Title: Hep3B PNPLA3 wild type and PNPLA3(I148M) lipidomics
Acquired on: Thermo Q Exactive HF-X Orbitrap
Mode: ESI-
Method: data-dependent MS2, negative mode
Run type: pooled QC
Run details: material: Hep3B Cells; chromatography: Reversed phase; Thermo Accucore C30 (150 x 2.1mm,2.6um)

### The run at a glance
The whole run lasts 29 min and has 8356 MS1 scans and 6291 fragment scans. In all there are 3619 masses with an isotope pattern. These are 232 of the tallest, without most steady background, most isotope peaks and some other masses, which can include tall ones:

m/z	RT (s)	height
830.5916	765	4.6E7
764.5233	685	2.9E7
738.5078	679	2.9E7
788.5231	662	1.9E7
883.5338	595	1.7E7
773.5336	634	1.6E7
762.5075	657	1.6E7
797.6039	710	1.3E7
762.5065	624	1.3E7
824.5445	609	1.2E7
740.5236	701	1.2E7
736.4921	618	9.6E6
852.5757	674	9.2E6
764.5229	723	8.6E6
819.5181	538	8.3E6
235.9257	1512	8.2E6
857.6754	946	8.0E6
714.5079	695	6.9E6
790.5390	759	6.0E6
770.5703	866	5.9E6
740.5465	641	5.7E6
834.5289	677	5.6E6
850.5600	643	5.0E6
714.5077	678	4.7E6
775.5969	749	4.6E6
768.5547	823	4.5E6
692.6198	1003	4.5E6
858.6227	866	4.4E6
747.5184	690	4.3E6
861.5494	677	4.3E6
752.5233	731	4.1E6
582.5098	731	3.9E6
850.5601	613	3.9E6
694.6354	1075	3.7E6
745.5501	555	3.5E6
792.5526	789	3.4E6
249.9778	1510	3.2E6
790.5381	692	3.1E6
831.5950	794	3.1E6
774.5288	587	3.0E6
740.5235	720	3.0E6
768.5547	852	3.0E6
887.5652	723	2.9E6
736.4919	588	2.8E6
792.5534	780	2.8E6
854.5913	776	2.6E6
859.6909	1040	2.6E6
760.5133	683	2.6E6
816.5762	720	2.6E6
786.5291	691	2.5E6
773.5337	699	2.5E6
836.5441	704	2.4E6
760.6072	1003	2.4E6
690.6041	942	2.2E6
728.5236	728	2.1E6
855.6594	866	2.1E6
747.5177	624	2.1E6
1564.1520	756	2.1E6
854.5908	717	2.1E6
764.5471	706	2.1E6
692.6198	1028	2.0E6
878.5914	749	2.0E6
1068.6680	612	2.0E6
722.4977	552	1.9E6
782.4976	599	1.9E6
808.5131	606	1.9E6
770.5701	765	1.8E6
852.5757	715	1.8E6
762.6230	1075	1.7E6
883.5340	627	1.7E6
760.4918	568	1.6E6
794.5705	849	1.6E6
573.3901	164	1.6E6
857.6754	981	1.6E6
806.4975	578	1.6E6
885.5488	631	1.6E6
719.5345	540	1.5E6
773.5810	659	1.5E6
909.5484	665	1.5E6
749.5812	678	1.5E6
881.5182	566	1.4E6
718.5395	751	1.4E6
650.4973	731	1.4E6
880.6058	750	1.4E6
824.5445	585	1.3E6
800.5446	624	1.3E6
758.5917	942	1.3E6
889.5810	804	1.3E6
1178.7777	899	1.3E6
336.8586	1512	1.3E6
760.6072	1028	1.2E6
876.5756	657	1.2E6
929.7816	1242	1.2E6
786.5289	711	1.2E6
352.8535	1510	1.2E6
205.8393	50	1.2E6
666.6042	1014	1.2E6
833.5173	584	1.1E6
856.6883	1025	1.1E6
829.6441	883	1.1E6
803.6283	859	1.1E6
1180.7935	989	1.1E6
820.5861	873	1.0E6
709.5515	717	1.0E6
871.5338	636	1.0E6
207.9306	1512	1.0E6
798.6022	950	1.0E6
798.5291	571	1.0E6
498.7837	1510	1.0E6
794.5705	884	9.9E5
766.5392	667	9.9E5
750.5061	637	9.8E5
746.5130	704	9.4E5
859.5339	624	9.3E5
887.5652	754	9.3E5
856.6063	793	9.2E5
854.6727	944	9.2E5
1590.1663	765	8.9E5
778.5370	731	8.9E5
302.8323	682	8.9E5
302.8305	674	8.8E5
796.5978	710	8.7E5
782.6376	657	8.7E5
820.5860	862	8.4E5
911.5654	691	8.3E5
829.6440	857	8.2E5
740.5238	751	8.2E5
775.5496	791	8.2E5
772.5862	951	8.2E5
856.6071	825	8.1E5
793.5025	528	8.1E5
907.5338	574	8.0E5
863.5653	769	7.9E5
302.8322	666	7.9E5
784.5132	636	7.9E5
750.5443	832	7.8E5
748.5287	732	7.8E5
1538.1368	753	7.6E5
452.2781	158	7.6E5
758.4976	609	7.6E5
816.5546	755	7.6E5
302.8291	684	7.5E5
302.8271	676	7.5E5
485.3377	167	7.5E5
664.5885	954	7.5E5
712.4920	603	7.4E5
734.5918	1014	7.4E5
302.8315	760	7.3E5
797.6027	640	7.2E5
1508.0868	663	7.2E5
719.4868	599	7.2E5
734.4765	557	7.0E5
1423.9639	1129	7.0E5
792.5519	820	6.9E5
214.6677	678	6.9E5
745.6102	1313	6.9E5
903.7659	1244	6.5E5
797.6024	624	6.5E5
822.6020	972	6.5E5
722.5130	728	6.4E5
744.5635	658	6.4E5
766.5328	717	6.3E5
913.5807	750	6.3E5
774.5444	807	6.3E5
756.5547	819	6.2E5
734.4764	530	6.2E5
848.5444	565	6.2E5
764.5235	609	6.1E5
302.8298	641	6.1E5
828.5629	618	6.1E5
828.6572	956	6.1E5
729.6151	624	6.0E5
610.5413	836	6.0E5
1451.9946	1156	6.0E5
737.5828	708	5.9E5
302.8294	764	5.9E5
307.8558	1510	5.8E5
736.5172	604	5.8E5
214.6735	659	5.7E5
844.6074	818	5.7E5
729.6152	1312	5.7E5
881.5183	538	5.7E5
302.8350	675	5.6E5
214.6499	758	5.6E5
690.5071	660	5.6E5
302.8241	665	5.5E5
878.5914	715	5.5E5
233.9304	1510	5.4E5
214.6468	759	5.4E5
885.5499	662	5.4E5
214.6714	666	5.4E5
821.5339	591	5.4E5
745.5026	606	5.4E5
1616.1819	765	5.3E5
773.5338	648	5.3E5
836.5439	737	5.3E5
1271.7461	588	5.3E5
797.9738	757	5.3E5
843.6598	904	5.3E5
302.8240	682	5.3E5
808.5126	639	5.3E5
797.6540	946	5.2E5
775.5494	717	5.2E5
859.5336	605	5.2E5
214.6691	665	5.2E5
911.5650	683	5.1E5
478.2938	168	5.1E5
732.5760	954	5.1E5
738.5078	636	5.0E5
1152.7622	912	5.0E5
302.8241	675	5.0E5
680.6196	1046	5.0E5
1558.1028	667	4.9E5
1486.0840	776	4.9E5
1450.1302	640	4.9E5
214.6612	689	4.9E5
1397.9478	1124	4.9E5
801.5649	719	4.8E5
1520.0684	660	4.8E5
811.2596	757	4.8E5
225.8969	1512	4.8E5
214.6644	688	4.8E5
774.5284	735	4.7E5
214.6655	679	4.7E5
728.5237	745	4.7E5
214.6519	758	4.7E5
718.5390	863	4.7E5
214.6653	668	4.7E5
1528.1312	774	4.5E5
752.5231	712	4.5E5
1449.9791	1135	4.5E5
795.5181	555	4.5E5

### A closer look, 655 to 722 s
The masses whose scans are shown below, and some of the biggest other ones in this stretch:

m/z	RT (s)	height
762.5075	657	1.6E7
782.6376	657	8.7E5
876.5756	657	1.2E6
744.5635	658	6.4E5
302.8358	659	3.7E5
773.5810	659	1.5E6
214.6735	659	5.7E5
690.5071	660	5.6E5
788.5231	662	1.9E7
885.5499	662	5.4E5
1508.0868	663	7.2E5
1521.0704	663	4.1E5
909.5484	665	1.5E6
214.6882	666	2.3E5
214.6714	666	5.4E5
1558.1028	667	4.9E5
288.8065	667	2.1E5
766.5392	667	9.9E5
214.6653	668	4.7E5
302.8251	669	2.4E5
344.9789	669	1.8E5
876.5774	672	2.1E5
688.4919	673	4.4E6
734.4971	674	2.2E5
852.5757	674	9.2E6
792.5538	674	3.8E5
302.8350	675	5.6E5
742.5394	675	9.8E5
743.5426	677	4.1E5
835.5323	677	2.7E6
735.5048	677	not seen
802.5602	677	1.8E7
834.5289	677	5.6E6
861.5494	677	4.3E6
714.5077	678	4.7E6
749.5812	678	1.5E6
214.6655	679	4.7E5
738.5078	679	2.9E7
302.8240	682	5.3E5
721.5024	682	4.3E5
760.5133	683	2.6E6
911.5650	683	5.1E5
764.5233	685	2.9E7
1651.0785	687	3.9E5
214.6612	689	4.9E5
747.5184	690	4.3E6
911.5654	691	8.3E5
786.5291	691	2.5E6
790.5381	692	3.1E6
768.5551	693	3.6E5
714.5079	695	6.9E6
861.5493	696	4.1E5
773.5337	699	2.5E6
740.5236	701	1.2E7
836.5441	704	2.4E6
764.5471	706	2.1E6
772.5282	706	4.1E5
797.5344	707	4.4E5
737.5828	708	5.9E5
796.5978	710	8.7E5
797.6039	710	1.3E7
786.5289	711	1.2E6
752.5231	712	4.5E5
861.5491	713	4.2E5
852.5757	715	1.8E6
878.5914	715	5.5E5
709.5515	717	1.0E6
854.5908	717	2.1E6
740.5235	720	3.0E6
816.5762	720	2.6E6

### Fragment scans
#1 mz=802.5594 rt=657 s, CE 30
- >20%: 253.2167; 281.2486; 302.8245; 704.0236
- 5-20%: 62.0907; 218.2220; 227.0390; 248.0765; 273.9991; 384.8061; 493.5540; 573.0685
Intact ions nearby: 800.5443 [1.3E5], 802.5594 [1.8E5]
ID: Composition C43H81NO10P-; not identified further. Confidence 1.00. Likely class: Glycerophospholipids.
Annotated peaks:
281.2486: C18H33O2-
253.2167: C16H29O2-
248.0765: C9H14NO7-

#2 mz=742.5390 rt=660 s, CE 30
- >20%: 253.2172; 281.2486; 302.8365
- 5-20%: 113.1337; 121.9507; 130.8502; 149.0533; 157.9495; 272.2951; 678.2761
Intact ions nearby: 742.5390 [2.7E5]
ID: Ion C41H77NO8P-, likely [M-H]- of C41H78NO8P; structure open. Confidence 0.84. Likely class: Glycerophospholipids.
Annotated peaks:
281.2486: C18H33O2-
272.2951: C17H38NO-
253.2172: C16H29O2-
113.1337: C8H17-

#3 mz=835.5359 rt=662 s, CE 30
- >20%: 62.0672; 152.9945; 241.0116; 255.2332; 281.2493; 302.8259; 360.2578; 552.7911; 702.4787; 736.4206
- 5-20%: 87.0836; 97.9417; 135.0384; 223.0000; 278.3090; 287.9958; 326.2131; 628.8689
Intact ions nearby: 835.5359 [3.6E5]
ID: Fragments are those of a phosphatidylinositol. Mass fits PI 16:0_18:1, C43H81O13P, as [M-H]-.
Annotated peaks:
255.2332: C16H31O2-
241.0116: C6H10O8P-

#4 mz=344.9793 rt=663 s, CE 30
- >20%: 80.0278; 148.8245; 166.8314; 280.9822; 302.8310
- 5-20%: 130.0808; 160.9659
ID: Reads as inorganic or metal-containing ion. Confidence 0.65.

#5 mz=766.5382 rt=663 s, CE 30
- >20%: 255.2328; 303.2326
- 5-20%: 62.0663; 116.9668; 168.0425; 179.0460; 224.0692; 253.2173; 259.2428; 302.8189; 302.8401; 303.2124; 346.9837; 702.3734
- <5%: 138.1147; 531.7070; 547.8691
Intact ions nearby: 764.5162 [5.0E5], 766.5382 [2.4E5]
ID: Ion C43H77NO8P-, likely [M-H]- of C43H78NO8P; structure open. Confidence 0.96. Likely class: Glycerophospholipids.
Ranked candidates for C43H78NO8P [M-H]-:
CCCCCC=CCC=CCC=CCC=CCCCC(=O)OC(COC(=O)CCCCCCCCCCCCCCC)COP(=O)(O)OCCN(C)C 17%
CCC=CCC=CCC=CCC=CCCCCCCC(=O)OCC(COP(=O)(O)OCCN(C)C)OC(=O)CCCCCCCCCCCCCCC 6%
not listed 77%
Annotated peaks:
303.2326: C20H31O2-
303.2124: C23H27-
259.2428: C19H31-
255.2328: C16H31O2-
253.2173: C16H29O2-
224.0692: C7H15NO5P-
168.0425: C4H11NO4P-

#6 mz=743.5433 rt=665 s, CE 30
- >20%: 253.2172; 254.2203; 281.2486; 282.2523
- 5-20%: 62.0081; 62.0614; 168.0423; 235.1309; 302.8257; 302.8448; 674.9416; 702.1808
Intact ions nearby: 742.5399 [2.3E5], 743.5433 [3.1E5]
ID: Ion C41H77NO8P-, likely [M-H]- of C41H78NO8P; structure open. What was isolated is the M+1 isotope of that ion. Confidence 0.74.

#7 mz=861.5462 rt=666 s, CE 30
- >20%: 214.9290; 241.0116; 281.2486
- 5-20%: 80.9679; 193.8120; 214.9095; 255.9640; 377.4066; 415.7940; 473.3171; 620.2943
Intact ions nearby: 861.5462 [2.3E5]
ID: PI 18:1_18:1, C45H83O13P, [M-H]-; phosphatidylinositol by its class-specific fragments.
Annotated peaks:
620.2943: C29H49O12P-•
473.3171: C29H46O3P-
281.2486: C18H33O2-
241.0116: C6H10O8P-

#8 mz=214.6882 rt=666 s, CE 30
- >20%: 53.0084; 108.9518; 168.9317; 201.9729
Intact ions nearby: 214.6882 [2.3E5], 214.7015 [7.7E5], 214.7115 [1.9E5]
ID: Reads as inorganic or metal-containing ion. Confidence 0.65. The spectrum may be mixed.

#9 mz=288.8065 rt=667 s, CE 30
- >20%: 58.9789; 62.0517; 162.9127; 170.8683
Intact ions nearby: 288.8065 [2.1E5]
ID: Reads as inorganic or metal-containing ion. Confidence 0.65.

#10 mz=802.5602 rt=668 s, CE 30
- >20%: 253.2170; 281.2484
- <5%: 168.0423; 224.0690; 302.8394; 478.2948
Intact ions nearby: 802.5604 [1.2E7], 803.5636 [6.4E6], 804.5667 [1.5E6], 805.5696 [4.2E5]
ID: Ion C43H81NO10P-, likely [M+HCOO]- of C42H80NO8P; structure open. Confidence 0.95. Likely class: Glycerophospholipids.
Annotated peaks:
281.2484: C18H33O2-
253.2170: C16H29O2-
168.0423: C4H11NO4P-

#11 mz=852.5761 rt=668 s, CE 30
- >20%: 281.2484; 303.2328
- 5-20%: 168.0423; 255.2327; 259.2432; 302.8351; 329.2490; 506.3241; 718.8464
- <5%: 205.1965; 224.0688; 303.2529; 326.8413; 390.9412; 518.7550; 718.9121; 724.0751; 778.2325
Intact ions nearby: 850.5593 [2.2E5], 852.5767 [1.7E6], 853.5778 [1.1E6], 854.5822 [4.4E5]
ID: Lipid PC 38:5 (C46H82NO8P, [M+HCOO]-); chains and positions are not fixed. Confidence 0.96.
Annotated peaks:
506.3241: C25H49NO7P-
329.2490: C22H33O2-
303.2328: C20H31O2-
281.2484: C18H33O2-
259.2432: C19H31-
255.2327: C16H31O2-
224.0688: C7H15NO5P-
168.0423: C4H11NO4P-

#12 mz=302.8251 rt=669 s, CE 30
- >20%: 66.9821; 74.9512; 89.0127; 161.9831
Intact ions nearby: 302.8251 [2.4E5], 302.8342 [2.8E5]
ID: Reads as inorganic or metal-containing ion. Confidence 0.65. The spectrum may be mixed.

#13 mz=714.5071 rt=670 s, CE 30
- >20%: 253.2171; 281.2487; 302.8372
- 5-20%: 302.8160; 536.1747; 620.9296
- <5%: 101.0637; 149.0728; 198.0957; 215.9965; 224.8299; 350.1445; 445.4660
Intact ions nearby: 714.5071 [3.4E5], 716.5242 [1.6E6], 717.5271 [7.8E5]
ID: Ion C39H73NO8P-, likely [M-H]- of C39H74NO8P; structure open. Confidence 1.00. Likely class: Glycerophospholipids.
Annotated peaks:
281.2487: C18H33O2-
253.2171: C16H29O2-

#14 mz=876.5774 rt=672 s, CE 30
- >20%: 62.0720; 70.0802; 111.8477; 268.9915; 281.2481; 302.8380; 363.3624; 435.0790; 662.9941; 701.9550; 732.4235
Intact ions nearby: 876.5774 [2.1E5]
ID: Ion formula probably C49H83NO10P-. This scan alone may not settle the call. Some main peaks are unassigned, so the spectrum may be mixed.

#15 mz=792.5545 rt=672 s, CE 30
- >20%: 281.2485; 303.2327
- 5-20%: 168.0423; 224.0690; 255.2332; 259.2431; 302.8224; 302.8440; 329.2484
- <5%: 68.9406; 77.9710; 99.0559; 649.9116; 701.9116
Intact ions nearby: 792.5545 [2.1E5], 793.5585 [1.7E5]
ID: Ion C45H79NO8P-, likely [M-H]- of C45H80NO8P; structure open. Confidence 0.96. Likely class: Glycerophospholipids.
Ranked candidates for C45H80NO8P [M-H]-:
PE-NMe2(18:1(9Z)/20:4(5Z,8Z,11Z,14Z)), CCCCCC=CCC=CCC=CCC=CCCCC(=O)OC(COC(=O)CCCCCCCC=CCCCCCCCC)COP(=O)(O)OCCN(C)C 24%
PE-NMe2(20:4(5Z,8Z,11Z,14Z)/18:1(9Z)), CCCCCC=CCC=CCC=CCC=CCCCC(=O)OCC(COP(=O)(O)OCCN(C)C)OC(=O)CCCCCCCC=CCCCCCCCC 14%
not listed 62%
Annotated peaks:
329.2484: C22H33O2-
303.2327: C20H31O2-
281.2485: C18H33O2-
259.2431: C19H31-
255.2332: C16H31O2-
224.0690: C7H15NO5P-
168.0423: C4H11NO4P-

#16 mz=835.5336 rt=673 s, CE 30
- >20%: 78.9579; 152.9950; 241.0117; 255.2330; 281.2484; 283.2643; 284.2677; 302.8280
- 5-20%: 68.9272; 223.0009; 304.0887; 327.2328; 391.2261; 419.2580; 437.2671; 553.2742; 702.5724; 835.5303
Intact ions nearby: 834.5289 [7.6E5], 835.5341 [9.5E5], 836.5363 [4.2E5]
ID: Lipid: PI 16:0_18:1 (C43H81O13P, [M-H]-).
Annotated peaks:
835.5303: precursor
437.2671: C21H42O7P-
419.2580: C28H35O3-
391.2261: C19H36O6P-
327.2328: C22H31O2-
304.0887: C23H12O-•
283.2643: C18H35O2-
281.2484: C18H33O2-
255.2330: C16H31O2-
241.0117: C6H10O8P-
223.0009: C6H8O7P-
152.9950: C3H6O5P-

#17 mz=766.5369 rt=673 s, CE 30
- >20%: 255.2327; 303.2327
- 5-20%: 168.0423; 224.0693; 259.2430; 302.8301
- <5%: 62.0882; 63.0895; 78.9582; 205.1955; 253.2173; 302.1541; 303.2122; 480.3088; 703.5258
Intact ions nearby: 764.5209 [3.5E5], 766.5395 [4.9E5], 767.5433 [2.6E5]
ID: Ion C43H77NO8P-, likely [M-H]- of C43H78NO8P; structure open. Confidence 0.99. Likely class: Glycerophospholipids.
Ranked candidates for C43H78NO8P [M-H]-:
CCCCCC=CCC=CCC=CCC=CCCCC(=O)OC(COC(=O)CCCCCCCCCCCCCCC)COP(=O)(O)OCCN(C)C 17%
CCC=CCC=CCC=CCC=CCCCCCCC(=O)OCC(COP(=O)(O)OCCN(C)C)OC(=O)CCCCCCCCCCCCCCC 6%
not listed 77%
Annotated peaks:
480.3088: C23H47NO7P-
303.2327: C20H31O2-
259.2430: C19H31-
255.2327: C16H31O2-
224.0693: C7H15NO5P-
168.0423: C4H11NO4P-

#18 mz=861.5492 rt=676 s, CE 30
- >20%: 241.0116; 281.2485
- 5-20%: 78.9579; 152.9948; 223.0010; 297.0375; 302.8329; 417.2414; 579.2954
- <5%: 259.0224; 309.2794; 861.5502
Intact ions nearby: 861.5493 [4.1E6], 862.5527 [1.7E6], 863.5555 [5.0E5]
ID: Level 3: PI 18:1_18:1 | C45H83O13P | [M-H]-.
Annotated peaks:
861.5502: precursor
417.2414: C21H38O6P-
297.0375: C9H14O9P-
281.2485: C18H33O2-
259.0224: C6H12O9P-
241.0116: C6H10O8P-
223.0010: C6H8O7P-
152.9948: C3H6O5P-

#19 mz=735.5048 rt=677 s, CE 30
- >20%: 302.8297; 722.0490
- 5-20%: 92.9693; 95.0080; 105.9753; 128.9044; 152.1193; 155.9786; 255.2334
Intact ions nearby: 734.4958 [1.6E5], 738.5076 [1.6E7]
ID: Ion formula probably C42H71O10-. Some main peaks are unassigned, so the spectrum may be mixed.

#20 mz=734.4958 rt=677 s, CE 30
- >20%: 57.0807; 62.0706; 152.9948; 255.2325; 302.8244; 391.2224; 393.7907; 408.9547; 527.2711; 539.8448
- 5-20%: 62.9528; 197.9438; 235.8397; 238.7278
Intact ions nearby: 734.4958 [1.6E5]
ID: Ion formula probably C38H73NO10P-. Some main peaks are unassigned, so the spectrum may be mixed.

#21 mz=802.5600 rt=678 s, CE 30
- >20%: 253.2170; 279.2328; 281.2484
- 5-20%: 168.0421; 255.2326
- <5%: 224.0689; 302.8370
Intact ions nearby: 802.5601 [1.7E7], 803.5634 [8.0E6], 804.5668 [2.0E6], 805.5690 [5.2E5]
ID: Ion C43H81NO10P-, likely [M+HCOO]- of C42H80NO8P; structure open. Confidence 0.95. Likely class: Glycerophospholipids.
Annotated peaks:
281.2484: C18H33O2-
279.2328: C18H31O2-
255.2326: C16H31O2-
253.2170: C16H29O2-
168.0421: C4H11NO4P-

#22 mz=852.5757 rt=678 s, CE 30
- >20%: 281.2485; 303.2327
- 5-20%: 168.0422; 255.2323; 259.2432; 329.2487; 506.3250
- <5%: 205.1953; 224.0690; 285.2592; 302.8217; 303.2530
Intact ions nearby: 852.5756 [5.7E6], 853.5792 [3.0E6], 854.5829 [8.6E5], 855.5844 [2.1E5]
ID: Lipid PC 38:5 (C46H82NO8P, [M+HCOO]-); chains and positions are not fixed. Confidence 0.97.
Annotated peaks:
506.3250: C25H49NO7P-
329.2487: C22H33O2-
303.2327: C20H31O2-
281.2485: C18H33O2-
259.2432: C19H31-
255.2323: C16H31O2-
168.0422: C4H11NO4P-

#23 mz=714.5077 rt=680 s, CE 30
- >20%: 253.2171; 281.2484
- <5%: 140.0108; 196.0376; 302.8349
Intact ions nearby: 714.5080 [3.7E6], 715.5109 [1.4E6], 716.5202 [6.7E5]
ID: [M-H]- of PE 16:1_18:1, C39H74NO8P (rule-based lipid annotation). Double-bond positions are not determined.
Annotated peaks:
281.2484: C18H33O2-
253.2171: C16H29O2-
140.0108: C2H7NO4P-

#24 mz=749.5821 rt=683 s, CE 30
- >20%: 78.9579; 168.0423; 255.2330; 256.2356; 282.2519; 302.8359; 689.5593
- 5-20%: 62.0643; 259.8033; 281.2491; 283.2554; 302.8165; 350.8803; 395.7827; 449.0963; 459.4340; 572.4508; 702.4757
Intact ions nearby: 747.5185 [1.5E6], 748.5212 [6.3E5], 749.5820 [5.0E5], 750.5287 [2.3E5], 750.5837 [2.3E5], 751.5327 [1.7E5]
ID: sphingomyelin; SM 34:0;O2; C39H81N2O6P; [M+HCOO]-.
Annotated peaks:
689.5593: C38H78N2O6P- (C2H4O2 lost)
281.2491: C18H33O2-
255.2330: C16H31O2-
168.0423: C4H11NO4P-

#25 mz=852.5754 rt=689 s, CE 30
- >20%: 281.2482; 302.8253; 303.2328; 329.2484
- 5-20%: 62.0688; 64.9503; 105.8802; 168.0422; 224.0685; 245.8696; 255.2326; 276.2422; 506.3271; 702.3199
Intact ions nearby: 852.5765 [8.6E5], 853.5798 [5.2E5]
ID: Lipid PC 38:5 (C46H82NO8P, [M+HCOO]-); chains and positions are not fixed. Confidence 0.94.
Annotated peaks:
329.2484: C22H33O2-
303.2328: C20H31O2-
281.2482: C18H33O2-
255.2326: C16H31O2-
224.0685: C7H15NO5P-
168.0422: C4H11NO4P-

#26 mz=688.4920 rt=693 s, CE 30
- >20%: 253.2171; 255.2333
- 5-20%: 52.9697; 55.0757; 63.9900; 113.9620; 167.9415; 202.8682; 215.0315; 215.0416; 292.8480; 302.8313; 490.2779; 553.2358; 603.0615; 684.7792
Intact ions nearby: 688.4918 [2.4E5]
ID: Ion C37H71NO8P-, likely [M-H]- of C37H72NO8P; structure open. Confidence 1.00. Likely class: Glycerophospholipids.
Annotated peaks:
255.2333: C16H31O2-
253.2171: C16H29O2-
215.0315: C5H12O7P-

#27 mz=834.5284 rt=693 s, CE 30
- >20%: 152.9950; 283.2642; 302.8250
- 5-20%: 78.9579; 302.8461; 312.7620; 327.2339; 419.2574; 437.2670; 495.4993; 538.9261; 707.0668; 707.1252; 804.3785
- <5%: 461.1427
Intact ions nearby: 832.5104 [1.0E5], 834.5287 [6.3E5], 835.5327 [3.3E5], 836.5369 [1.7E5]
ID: Ion C46H77NO10P-, likely [M-H]- of C46H78NO10P; structure open. Confidence 0.94. Likely class: Glycerophospholipids.
Annotated peaks:
437.2670: C21H42O7P-
419.2574: C21H40O6P-
283.2642: C18H35O2-
152.9950: C3H6O5P-

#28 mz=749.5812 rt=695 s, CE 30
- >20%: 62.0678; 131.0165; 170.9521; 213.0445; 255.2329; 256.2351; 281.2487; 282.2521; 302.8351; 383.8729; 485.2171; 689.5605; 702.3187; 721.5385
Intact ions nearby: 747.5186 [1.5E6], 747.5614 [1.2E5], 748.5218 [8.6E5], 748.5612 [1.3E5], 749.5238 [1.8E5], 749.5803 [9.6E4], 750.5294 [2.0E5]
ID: Ion formula probably C40H82N2O8P-. Some main peaks are unassigned, so the spectrum may be mixed. The spectrum may be mixed.

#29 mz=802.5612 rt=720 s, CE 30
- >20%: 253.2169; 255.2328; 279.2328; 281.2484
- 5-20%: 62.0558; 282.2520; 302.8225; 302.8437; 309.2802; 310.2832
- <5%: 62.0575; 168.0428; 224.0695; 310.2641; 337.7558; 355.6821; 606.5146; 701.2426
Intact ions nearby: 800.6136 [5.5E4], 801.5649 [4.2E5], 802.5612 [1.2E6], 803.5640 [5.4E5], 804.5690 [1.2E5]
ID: Ion formula probably C43H81NO10P-. Confidence 0.52. Likely class: Glycerophospholipids.
Annotated peaks:
309.2802: C20H37O2-
281.2484: C18H33O2-
279.2328: C18H31O2-
255.2328: C16H31O2-
253.2169: C16H29O2-
168.0428: C4H11NO4P-

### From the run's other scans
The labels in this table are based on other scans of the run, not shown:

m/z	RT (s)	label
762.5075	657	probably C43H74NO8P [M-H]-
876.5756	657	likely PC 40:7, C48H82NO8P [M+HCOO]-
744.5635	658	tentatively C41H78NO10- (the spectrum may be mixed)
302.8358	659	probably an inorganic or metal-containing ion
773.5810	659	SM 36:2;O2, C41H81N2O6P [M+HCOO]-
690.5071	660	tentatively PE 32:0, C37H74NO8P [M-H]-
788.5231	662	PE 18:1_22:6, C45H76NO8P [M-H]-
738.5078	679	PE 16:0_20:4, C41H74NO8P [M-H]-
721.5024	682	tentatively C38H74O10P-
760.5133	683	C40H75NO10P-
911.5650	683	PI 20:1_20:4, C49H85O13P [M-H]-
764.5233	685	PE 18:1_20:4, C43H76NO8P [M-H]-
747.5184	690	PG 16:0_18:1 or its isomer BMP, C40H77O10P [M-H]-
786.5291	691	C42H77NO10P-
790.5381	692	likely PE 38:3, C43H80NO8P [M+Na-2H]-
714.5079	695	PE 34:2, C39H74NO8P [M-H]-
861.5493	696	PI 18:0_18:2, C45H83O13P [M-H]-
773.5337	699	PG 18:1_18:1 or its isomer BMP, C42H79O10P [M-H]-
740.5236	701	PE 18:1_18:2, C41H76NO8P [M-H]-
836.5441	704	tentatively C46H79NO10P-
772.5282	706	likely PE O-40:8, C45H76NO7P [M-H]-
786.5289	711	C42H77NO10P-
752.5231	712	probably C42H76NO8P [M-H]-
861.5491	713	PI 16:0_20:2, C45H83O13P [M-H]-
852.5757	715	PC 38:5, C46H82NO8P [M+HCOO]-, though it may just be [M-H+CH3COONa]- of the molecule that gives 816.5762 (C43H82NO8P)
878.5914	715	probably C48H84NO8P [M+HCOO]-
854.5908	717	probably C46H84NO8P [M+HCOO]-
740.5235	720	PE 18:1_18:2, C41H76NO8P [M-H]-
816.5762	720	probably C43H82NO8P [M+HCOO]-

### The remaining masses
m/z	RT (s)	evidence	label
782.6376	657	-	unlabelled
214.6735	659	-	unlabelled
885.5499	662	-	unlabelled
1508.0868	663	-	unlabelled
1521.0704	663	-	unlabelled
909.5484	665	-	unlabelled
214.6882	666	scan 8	probably an inorganic or metal-containing ion
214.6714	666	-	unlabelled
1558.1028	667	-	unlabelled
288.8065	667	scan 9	probably an inorganic or metal-containing ion
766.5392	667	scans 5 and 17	probably C43H78NO8P [M-H]-
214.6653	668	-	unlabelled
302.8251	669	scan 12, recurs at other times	probably an inorganic or metal-containing ion (perhaps background, or a peak's tail)
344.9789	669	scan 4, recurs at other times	probably an inorganic or metal-containing ion (perhaps background, or a peak's tail)
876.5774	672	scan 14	tentatively C49H83NO10P- (the spectrum may be mixed)
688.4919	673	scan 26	probably C37H72NO8P [M-H]-
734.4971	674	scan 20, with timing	probably [M+HCOO]- of the molecule that gives 688.4919 (C37H72NO8P)
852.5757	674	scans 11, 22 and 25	PC 38:5, C46H82NO8P [M+HCOO]-
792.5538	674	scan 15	probably C45H80NO8P [M-H]-
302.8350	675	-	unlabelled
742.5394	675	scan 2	probably C41H78NO8P [M-H]-
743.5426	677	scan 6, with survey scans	probably an isotope peak of 742.5394
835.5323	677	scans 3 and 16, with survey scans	probably an isotope peak of 834.5289, and not the ion that its scan alone suggests
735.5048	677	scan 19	tentatively C42H71O10- (the spectrum may be mixed) (not in the survey scan, so doubtful)
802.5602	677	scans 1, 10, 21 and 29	probably C42H80NO8P [M+HCOO]-
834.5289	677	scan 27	probably C46H78NO10P [M-H]-
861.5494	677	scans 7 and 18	PI 18:1_18:1, C45H83O13P [M-H]-
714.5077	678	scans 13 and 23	PE 16:1_18:1, C39H74NO8P [M-H]-
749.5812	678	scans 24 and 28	SM 34:0;O2, C39H81N2O6P [M+HCOO]-
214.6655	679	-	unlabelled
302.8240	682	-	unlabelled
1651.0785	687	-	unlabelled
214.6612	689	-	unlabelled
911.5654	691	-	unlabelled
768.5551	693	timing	probably [M-H]- of the molecule that gives 790.5381 (likely PE 38:3)
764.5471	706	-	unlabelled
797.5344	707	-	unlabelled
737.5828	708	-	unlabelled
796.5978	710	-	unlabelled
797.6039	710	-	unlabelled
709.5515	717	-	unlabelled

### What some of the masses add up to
- At 673 s, 2 masses probably come from one molecule, C37H72NO8P: 688.4919 [M-H]- and 734.4971 [M+HCOO]-.
- At 692 s, 2 masses probably come from one molecule, likely PE 38:3 (C43H80NO8P): 790.5381 [M+Na-2H]- and 768.5551 [M-H]-.